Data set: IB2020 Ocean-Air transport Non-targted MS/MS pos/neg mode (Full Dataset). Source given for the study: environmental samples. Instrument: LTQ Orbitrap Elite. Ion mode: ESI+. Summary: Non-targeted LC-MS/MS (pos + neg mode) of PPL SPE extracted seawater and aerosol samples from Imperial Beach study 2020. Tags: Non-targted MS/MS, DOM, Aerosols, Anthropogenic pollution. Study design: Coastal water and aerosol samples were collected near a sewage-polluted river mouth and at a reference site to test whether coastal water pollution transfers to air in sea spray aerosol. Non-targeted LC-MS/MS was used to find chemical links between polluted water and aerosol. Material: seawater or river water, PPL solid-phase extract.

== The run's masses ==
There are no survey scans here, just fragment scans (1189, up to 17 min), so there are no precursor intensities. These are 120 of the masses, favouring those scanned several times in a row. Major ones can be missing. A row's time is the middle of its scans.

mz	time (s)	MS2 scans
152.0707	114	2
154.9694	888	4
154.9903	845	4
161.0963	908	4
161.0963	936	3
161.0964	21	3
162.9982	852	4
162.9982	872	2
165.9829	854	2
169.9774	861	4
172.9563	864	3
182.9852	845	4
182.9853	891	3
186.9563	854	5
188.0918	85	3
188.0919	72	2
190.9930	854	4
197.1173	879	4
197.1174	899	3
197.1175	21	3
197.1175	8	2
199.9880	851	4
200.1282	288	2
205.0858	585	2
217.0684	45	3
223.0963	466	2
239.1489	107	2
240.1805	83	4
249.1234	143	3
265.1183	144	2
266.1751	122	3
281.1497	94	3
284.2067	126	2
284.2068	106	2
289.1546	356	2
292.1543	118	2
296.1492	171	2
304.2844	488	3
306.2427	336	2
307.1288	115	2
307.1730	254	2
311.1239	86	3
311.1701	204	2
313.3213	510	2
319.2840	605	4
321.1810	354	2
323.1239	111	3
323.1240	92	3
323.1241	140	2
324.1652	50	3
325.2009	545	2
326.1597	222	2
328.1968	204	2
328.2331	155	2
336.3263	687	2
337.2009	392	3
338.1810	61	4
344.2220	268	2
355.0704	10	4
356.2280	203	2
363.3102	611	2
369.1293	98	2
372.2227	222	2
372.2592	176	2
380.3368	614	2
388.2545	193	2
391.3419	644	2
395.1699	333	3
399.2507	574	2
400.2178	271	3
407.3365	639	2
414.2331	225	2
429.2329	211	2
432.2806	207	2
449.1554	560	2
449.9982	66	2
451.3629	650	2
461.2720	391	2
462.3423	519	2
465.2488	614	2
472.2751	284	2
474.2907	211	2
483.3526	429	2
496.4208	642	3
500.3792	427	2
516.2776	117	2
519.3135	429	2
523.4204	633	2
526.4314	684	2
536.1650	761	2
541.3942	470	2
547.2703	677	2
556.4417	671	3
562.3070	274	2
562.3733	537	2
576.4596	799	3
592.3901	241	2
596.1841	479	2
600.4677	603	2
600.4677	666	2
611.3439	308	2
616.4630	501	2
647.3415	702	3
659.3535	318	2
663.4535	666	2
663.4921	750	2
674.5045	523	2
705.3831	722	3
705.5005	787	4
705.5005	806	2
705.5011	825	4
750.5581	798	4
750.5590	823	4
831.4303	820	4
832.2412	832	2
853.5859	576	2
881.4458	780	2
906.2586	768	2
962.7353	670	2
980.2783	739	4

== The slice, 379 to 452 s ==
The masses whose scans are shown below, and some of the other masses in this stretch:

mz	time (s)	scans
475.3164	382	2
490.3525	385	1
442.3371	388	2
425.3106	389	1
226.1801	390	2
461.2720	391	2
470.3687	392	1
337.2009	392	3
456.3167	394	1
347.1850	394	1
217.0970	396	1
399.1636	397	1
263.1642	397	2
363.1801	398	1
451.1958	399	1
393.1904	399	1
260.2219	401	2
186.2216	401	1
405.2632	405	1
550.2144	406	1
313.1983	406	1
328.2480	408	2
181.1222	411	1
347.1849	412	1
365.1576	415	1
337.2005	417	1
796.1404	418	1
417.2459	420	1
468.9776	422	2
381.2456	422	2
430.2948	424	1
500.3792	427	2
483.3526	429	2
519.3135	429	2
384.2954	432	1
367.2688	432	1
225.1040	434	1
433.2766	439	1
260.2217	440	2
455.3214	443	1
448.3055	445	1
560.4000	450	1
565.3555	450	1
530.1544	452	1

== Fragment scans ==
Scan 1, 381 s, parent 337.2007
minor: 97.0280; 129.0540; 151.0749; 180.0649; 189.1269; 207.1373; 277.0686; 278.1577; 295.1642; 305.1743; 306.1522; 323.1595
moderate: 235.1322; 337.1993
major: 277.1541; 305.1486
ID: Ion formula C19H29O5+; adduct and structure open. A better scan would help confirm this. Some main peaks are unassigned, so the spectrum may be mixed.

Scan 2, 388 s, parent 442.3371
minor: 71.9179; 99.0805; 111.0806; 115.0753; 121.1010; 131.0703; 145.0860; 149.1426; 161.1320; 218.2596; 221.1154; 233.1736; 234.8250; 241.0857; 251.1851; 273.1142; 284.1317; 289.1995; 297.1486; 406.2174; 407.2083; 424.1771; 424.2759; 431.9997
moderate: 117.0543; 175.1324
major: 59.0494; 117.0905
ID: Likely PPG (7), CC(O)COC(C)COC(C)COC(C)COC(C)COC(C)COC(C)CO (C21H44O8, [M+NH4]+). Confidence 0.87. Likely class: Organooxygen compounds.
Possible structures for C21H44O8 [M+NH4]+ (probability):
PPG (7), CC(O)COC(C)COC(C)COC(C)COC(C)COC(C)COC(C)CO: 0.87
none of these: 0.13
Assigned peaks:
233.1736: C12H25O4+
175.1324: C9H19O3+
145.0860: C7H13O3+
131.0703: C6H11O3+
117.0905: C6H13O2+
117.0543: C5H9O3+
115.0753: C6H11O2+
99.0805: C6H11O+
59.0494: C3H7O+

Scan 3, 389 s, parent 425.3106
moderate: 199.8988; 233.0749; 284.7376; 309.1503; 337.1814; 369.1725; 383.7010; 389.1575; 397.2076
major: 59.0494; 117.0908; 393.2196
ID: Likely PPG (7), CC(O)COC(C)COC(C)COC(C)COC(C)COC(C)COC(C)CO (C21H44O8, [M+H]+).

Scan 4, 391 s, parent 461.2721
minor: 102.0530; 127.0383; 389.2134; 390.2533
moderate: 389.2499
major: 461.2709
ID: Ion C21H42NaO9+, likely [M+Na]+ of C21H42O9; structure open. Confidence 0.98.
Possible structures for C21H42O9 [M+Na]+ (probability):
CCCCCCOCCOCCOCCOCCOCCOCCOCCC(=O)O: 0.47
CC(O)COC(C)COC(C)COC(C)COC(C)COC(C)COCCC(=O)O: 0.06
CC(O)COC(C)COC(C)COC(C)COC(C)COC(C)COC(C)C(=O)O (in silico): 0.03
none of these: 0.44
Assigned peaks:
461.2709: C21H42NaO9+ (precursor)
389.2499: C18H38NaO7+ (C3H4O2 lost)
389.2134: C17H34NaO8+ (C4H8O lost)

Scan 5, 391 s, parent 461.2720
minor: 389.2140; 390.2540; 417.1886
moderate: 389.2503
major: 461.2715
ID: Ion C21H42NaO9+, likely [M+Na]+ of C21H42O9; structure open. A better scan would help confirm this. Confidence 0.92.
Possible structures for C21H42O9 [M+Na]+ (probability):
CCCCCCOCCOCCOCCOCCOCCOCCOCCC(=O)O: 0.42
CC(O)COC(C)COC(C)COC(C)COC(C)COC(C)COCCC(=O)O: 0.06
none of these: 0.52
Assigned peaks:
461.2715: C21H42NaO9+ (precursor)
389.2503: C18H38NaO7+ (C3H4O2 lost)

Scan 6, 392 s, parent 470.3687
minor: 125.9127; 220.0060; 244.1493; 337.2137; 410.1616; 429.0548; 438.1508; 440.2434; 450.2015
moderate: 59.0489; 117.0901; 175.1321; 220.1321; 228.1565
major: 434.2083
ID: Ion formula C23H52NO8+; adduct and structure open. A better scan would help confirm this.

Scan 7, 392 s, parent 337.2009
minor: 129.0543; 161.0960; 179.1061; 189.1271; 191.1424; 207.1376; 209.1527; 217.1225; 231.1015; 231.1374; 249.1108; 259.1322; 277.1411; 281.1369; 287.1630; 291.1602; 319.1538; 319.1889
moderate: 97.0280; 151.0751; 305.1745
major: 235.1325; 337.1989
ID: Ion formula C19H29O5+; adduct and structure open. Confidence 1.00.
Assigned peaks:
337.1989: C19H29O5+ (precursor)
319.1889: C19H27O4+ (H2O lost)
305.1745: C18H25O4+ (CH4O lost)
235.1325: C14H19O3+ (C5H10O2 lost)
207.1376: C13H19O2+ (C6H10O3 lost)
191.1424: C13H19O+ (C6H10O4 lost)
189.1271: C13H17O+ (C6H12O4 lost)
151.0751: C9H11O2+ (C10H18O3 lost)
129.0543: C6H9O3+
97.0280: C5H5O2+

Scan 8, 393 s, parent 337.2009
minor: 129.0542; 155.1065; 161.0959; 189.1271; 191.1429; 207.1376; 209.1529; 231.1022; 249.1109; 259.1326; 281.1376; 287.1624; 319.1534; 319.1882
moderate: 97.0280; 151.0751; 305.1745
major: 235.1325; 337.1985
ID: Ion formula C19H29O5+; adduct and structure open. Confidence 1.00.
Assigned peaks:
337.1985: C19H29O5+ (precursor)
319.1882: C19H27O4+ (H2O lost)
305.1745: C18H25O4+ (CH4O lost)
287.1624: C18H23O3+
235.1325: C14H19O3+ (C5H10O2 lost)
207.1376: C13H19O2+ (C6H10O3 lost)
191.1429: C13H19O+ (C6H10O4 lost)
189.1271: C13H17O+ (C6H12O4 lost)
151.0751: C9H11O2+ (C10H18O3 lost)
129.0542: C6H9O3+
97.0280: C5H5O2+

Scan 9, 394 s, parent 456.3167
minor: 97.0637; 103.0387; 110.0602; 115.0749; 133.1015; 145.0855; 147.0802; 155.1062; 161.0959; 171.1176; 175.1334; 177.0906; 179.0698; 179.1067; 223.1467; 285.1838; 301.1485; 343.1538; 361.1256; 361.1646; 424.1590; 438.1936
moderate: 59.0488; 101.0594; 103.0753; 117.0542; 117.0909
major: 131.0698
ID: Elutes with scan 4, and together they fit one molecule, C21H42O9, as [M+Na]+ there and [M+NH4]+ here. The ion is then C21H46NO9+.
Possible structures for C21H42O9 [M+NH4]+ (probability):
CC(O)COC(C)COC(C)COC(C)COC(C)COC(C)COC(C)C(=O)O (in silico): 0.11
CC(O)COC(C)COC(C)COC(C)COC(C)COC(C)COCCC(=O)O: 0.04
none of these: 0.85
Assigned peaks:
179.1067: C11H15O2+
179.0698: C10H11O3+
177.0906: C11H13O2+
161.0959: C11H13O+
155.1062: C9H15O2+
147.0802: C10H11O+
145.0855: C7H13O3+
131.0698: C6H11O3+
117.0909: C6H13O2+
117.0542: C5H9O3+
103.0753: C5H11O2+
103.0387: C4H7O3+
101.0594: C5H9O2+
97.0637: C6H9O+
59.0488: C3H7O+

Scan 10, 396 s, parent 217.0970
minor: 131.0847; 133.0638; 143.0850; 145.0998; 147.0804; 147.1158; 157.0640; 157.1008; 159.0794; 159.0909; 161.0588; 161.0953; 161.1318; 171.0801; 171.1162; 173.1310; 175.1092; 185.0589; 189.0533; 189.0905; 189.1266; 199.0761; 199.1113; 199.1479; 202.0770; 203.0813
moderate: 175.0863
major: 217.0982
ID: Mass differences fit C2H2O to 175.0863. Ranked ion formulas (unconfirmed): C12H13N2O2+ 0.72. Assuming C12H13N2O2+: fragment formulas: 203.0813 C11H11N2O2+, 175.0863 C10H11N2O+, 161.0953 C11H13O+, 161.0588 C10H9O2+, 159.0794 C11H11O+, 157.0640 C11H9O+, 147.0804 C10H11O+, 145.0998 C11H13+, 143.0850 C11H11+, 131.0847 C10H11+. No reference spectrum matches.

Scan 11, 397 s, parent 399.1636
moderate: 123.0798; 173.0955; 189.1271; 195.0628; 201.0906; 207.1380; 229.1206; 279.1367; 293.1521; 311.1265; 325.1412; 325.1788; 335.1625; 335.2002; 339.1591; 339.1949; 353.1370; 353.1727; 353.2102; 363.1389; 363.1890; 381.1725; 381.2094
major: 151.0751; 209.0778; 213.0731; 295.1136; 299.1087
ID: Small ions: 151.0751 C9H11O2+, 123.0798 C8H11O+. No formula scored well. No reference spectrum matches.

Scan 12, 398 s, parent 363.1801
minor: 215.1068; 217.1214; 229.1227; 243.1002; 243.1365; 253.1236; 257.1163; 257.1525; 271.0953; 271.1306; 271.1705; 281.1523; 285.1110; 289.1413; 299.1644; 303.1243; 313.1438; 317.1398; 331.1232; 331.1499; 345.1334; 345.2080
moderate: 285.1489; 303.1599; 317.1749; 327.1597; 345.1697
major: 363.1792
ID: Ion C20H27O6+, likely [M+H]+ of C20H26O6; structure open.

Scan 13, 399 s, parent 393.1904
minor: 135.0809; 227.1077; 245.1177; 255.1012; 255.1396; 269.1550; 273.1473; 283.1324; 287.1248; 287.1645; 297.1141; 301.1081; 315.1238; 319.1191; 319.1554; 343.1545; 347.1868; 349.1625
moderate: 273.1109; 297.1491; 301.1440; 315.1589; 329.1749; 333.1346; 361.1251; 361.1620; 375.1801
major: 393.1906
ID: Ion C21H29O7+, likely [M+H]+ of C21H28O7; structure open.

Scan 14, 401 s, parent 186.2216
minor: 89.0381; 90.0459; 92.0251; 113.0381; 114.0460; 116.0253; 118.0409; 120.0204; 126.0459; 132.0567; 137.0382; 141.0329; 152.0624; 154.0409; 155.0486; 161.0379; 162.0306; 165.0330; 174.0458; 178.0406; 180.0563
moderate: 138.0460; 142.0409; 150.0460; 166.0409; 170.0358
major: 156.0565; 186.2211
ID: No formula scored well. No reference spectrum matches.

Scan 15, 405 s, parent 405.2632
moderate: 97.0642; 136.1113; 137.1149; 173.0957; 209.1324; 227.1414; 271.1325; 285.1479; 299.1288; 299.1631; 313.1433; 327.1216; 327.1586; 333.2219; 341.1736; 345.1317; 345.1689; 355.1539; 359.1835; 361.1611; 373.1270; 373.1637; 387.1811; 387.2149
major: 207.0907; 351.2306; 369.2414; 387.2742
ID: Ion C24H37O5+, likely [M+H]+ of C24H36O5; structure open.

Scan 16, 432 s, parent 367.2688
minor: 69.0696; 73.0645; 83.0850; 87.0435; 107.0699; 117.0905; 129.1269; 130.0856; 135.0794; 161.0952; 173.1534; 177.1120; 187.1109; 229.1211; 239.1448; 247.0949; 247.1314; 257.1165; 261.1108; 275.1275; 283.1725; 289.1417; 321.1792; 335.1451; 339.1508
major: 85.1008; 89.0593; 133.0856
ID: Ion C18H39O7+, likely [M+H]+ of C18H38O7; structure open. Confidence 0.98. Likely class: Organooxygen compounds.
Possible structures for C18H38O7 [M+H]+ (probability):
CCC(C)CCOCCOCCOCCOCCOCCOCCO: 0.09
CCCCCCOCCOCCOCCOCCOCCOCCO: 0.08
none of these: 0.83
Assigned peaks:
177.1120: C8H17O4+ (C10H22O3 lost)
173.1534: C10H21O2+ (C8H18O5 lost)
133.0856: C6H13O3+
129.1269: C8H17O+
117.0905: C6H13O2+
107.0699: C4H11O3+
89.0593: C4H9O2+
85.1008: C6H13+
73.0645: C4H9O+

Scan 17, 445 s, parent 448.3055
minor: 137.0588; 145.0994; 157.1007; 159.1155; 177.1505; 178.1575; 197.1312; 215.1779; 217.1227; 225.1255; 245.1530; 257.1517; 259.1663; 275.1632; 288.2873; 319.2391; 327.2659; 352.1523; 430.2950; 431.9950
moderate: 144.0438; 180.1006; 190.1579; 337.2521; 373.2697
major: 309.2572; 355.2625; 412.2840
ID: Ion formula C26H42NO5+; adduct and structure open. Confidence 1.00. Likely class: Steroids and steroid derivatives.
Assigned peaks:
430.2950: C26H40NO4+ (H2O lost)
412.2840: C26H38NO3+ (2 H2O lost)
355.2625: C24H35O2+ (C2H7NO3 lost)
337.2521: C24H33O+
309.2572: C23H33+ (C3H9NO5 lost)
275.1632: C17H23O3+ (C9H19NO2 lost)
245.1530: C16H21O2+
215.1779: C16H23+
197.1312: C15H17+
190.1579: C13H20N+
180.1006: C10H14NO2+
178.1575: C12H20N+
159.1155: C12H15+
157.1007: C12H13+
144.0438: C9H6NO+
137.0588: C8H9O2+

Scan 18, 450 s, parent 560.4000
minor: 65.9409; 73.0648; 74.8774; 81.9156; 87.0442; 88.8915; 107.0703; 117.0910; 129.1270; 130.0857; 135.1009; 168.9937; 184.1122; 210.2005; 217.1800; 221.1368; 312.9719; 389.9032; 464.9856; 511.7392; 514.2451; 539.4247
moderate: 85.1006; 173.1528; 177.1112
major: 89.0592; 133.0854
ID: [M+NH4]+ of C26H54O11; best candidate, uncertain: CCCCCCOCCOCCOCCOCCOCCOCCOCCOCCOCCOCCO. Confidence 0.52. Likely class: Organooxygen compounds.
Possible structures for C26H54O11 [M+NH4]+ (probability):
CCCCCCOCCOCCOCCOCCOCCOCCOCCOCCOCCOCCO: 0.52
CCC(C)CCOCCOCCOCCOCCOCCOCCOCCOCCOCCOCCO (in silico): 0.03
none of these: 0.45
Assigned peaks:
217.1800: C12H25O3+
177.1112: C8H17O4+
173.1528: C10H21O2+
133.0854: C6H13O3+
129.1270: C8H17O+
117.0910: C6H13O2+
107.0703: C4H11O3+
89.0592: C4H9O2+
87.0442: C4H7O2+
85.1006: C6H13+
73.0648: C4H9O+

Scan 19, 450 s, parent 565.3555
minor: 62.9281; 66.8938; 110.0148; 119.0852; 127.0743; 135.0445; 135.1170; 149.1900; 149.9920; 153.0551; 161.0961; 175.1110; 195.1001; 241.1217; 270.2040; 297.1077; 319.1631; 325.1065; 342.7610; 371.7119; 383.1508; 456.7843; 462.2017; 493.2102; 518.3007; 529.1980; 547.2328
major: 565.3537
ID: Comes out with scan 18, and together they fit one molecule, C26H54O11, as [M+NH4]+ there and [M+Na]+ here. That would make the ion C26H54NaO11+.

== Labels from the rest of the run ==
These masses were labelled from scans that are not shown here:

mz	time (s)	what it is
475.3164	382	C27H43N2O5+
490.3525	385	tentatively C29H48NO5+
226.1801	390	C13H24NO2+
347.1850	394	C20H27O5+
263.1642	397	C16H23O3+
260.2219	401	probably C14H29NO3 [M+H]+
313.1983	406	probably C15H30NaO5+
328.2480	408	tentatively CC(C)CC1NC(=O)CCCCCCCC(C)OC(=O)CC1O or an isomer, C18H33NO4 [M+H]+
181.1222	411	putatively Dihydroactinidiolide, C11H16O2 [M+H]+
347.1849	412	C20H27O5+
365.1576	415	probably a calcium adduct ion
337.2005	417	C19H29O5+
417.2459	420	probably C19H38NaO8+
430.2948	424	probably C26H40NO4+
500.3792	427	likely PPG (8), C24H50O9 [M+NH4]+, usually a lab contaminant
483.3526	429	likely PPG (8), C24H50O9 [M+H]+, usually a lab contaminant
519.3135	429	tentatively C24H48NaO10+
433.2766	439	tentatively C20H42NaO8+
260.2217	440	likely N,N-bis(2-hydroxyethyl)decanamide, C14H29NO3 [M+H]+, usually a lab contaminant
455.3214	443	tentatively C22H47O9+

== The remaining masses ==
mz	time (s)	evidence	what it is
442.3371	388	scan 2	likely PPG (7), C21H44O8 [M+NH4]+, usually a lab contaminant
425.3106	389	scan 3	likely PPG (7), C21H44O8 [M+H]+, usually a lab contaminant
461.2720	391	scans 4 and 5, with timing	probably [M+Na]+ of the molecule that gives 456.3167 (C21H42O9)
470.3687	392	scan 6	probably C23H52NO8+
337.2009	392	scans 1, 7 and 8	probably C19H29O5+ (the spectrum may be mixed)
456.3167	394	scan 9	probably C21H42O9 [M+NH4]+
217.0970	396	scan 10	unknown
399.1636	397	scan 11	unknown
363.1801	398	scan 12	probably C20H26O6 [M+H]+
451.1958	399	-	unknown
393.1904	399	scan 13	probably C21H28O7 [M+H]+
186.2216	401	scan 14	unknown
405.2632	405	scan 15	probably C24H36O5 [M+H]+
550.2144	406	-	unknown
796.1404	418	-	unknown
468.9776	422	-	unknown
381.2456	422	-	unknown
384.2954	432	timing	probably [M+NH4]+ of the molecule that gives 367.2688 (C18H38O7)
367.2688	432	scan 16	probably C18H38O7 [M+H]+
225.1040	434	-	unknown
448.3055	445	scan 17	C26H42NO5+
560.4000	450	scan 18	tentatively CCCCCCOCCOCCOCCOCCOCCOCCOCCOCCOCCOCCO, C26H54O11 [M+NH4]+, usually a lab contaminant
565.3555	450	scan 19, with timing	probably [M+Na]+ of the molecule that gives 560.4000 (tentatively CCCCCCOCCOCCOCCOCCOCCOCCOCCOCCOCCOCCO), usually a lab contaminant
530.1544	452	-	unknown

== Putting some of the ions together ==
- At 394 s, 2 masses probably come from one molecule, C21H42O9: 456.3167 [M+NH4]+ and 461.2720 [M+Na]+.
- At 432 s, 2 masses probably come from one molecule, C18H38O7: 367.2688 [M+H]+ and 384.2954 [M+NH4]+.
- At 450 s, 2 masses probably come from one molecule, tentatively CCCCCCOCCOCCOCCOCCOCCOCCOCCOCCOCCOCCO (C26H54O11), usually a lab contaminant: 560.4000 [M+NH4]+ and 565.3555 [M+Na]+.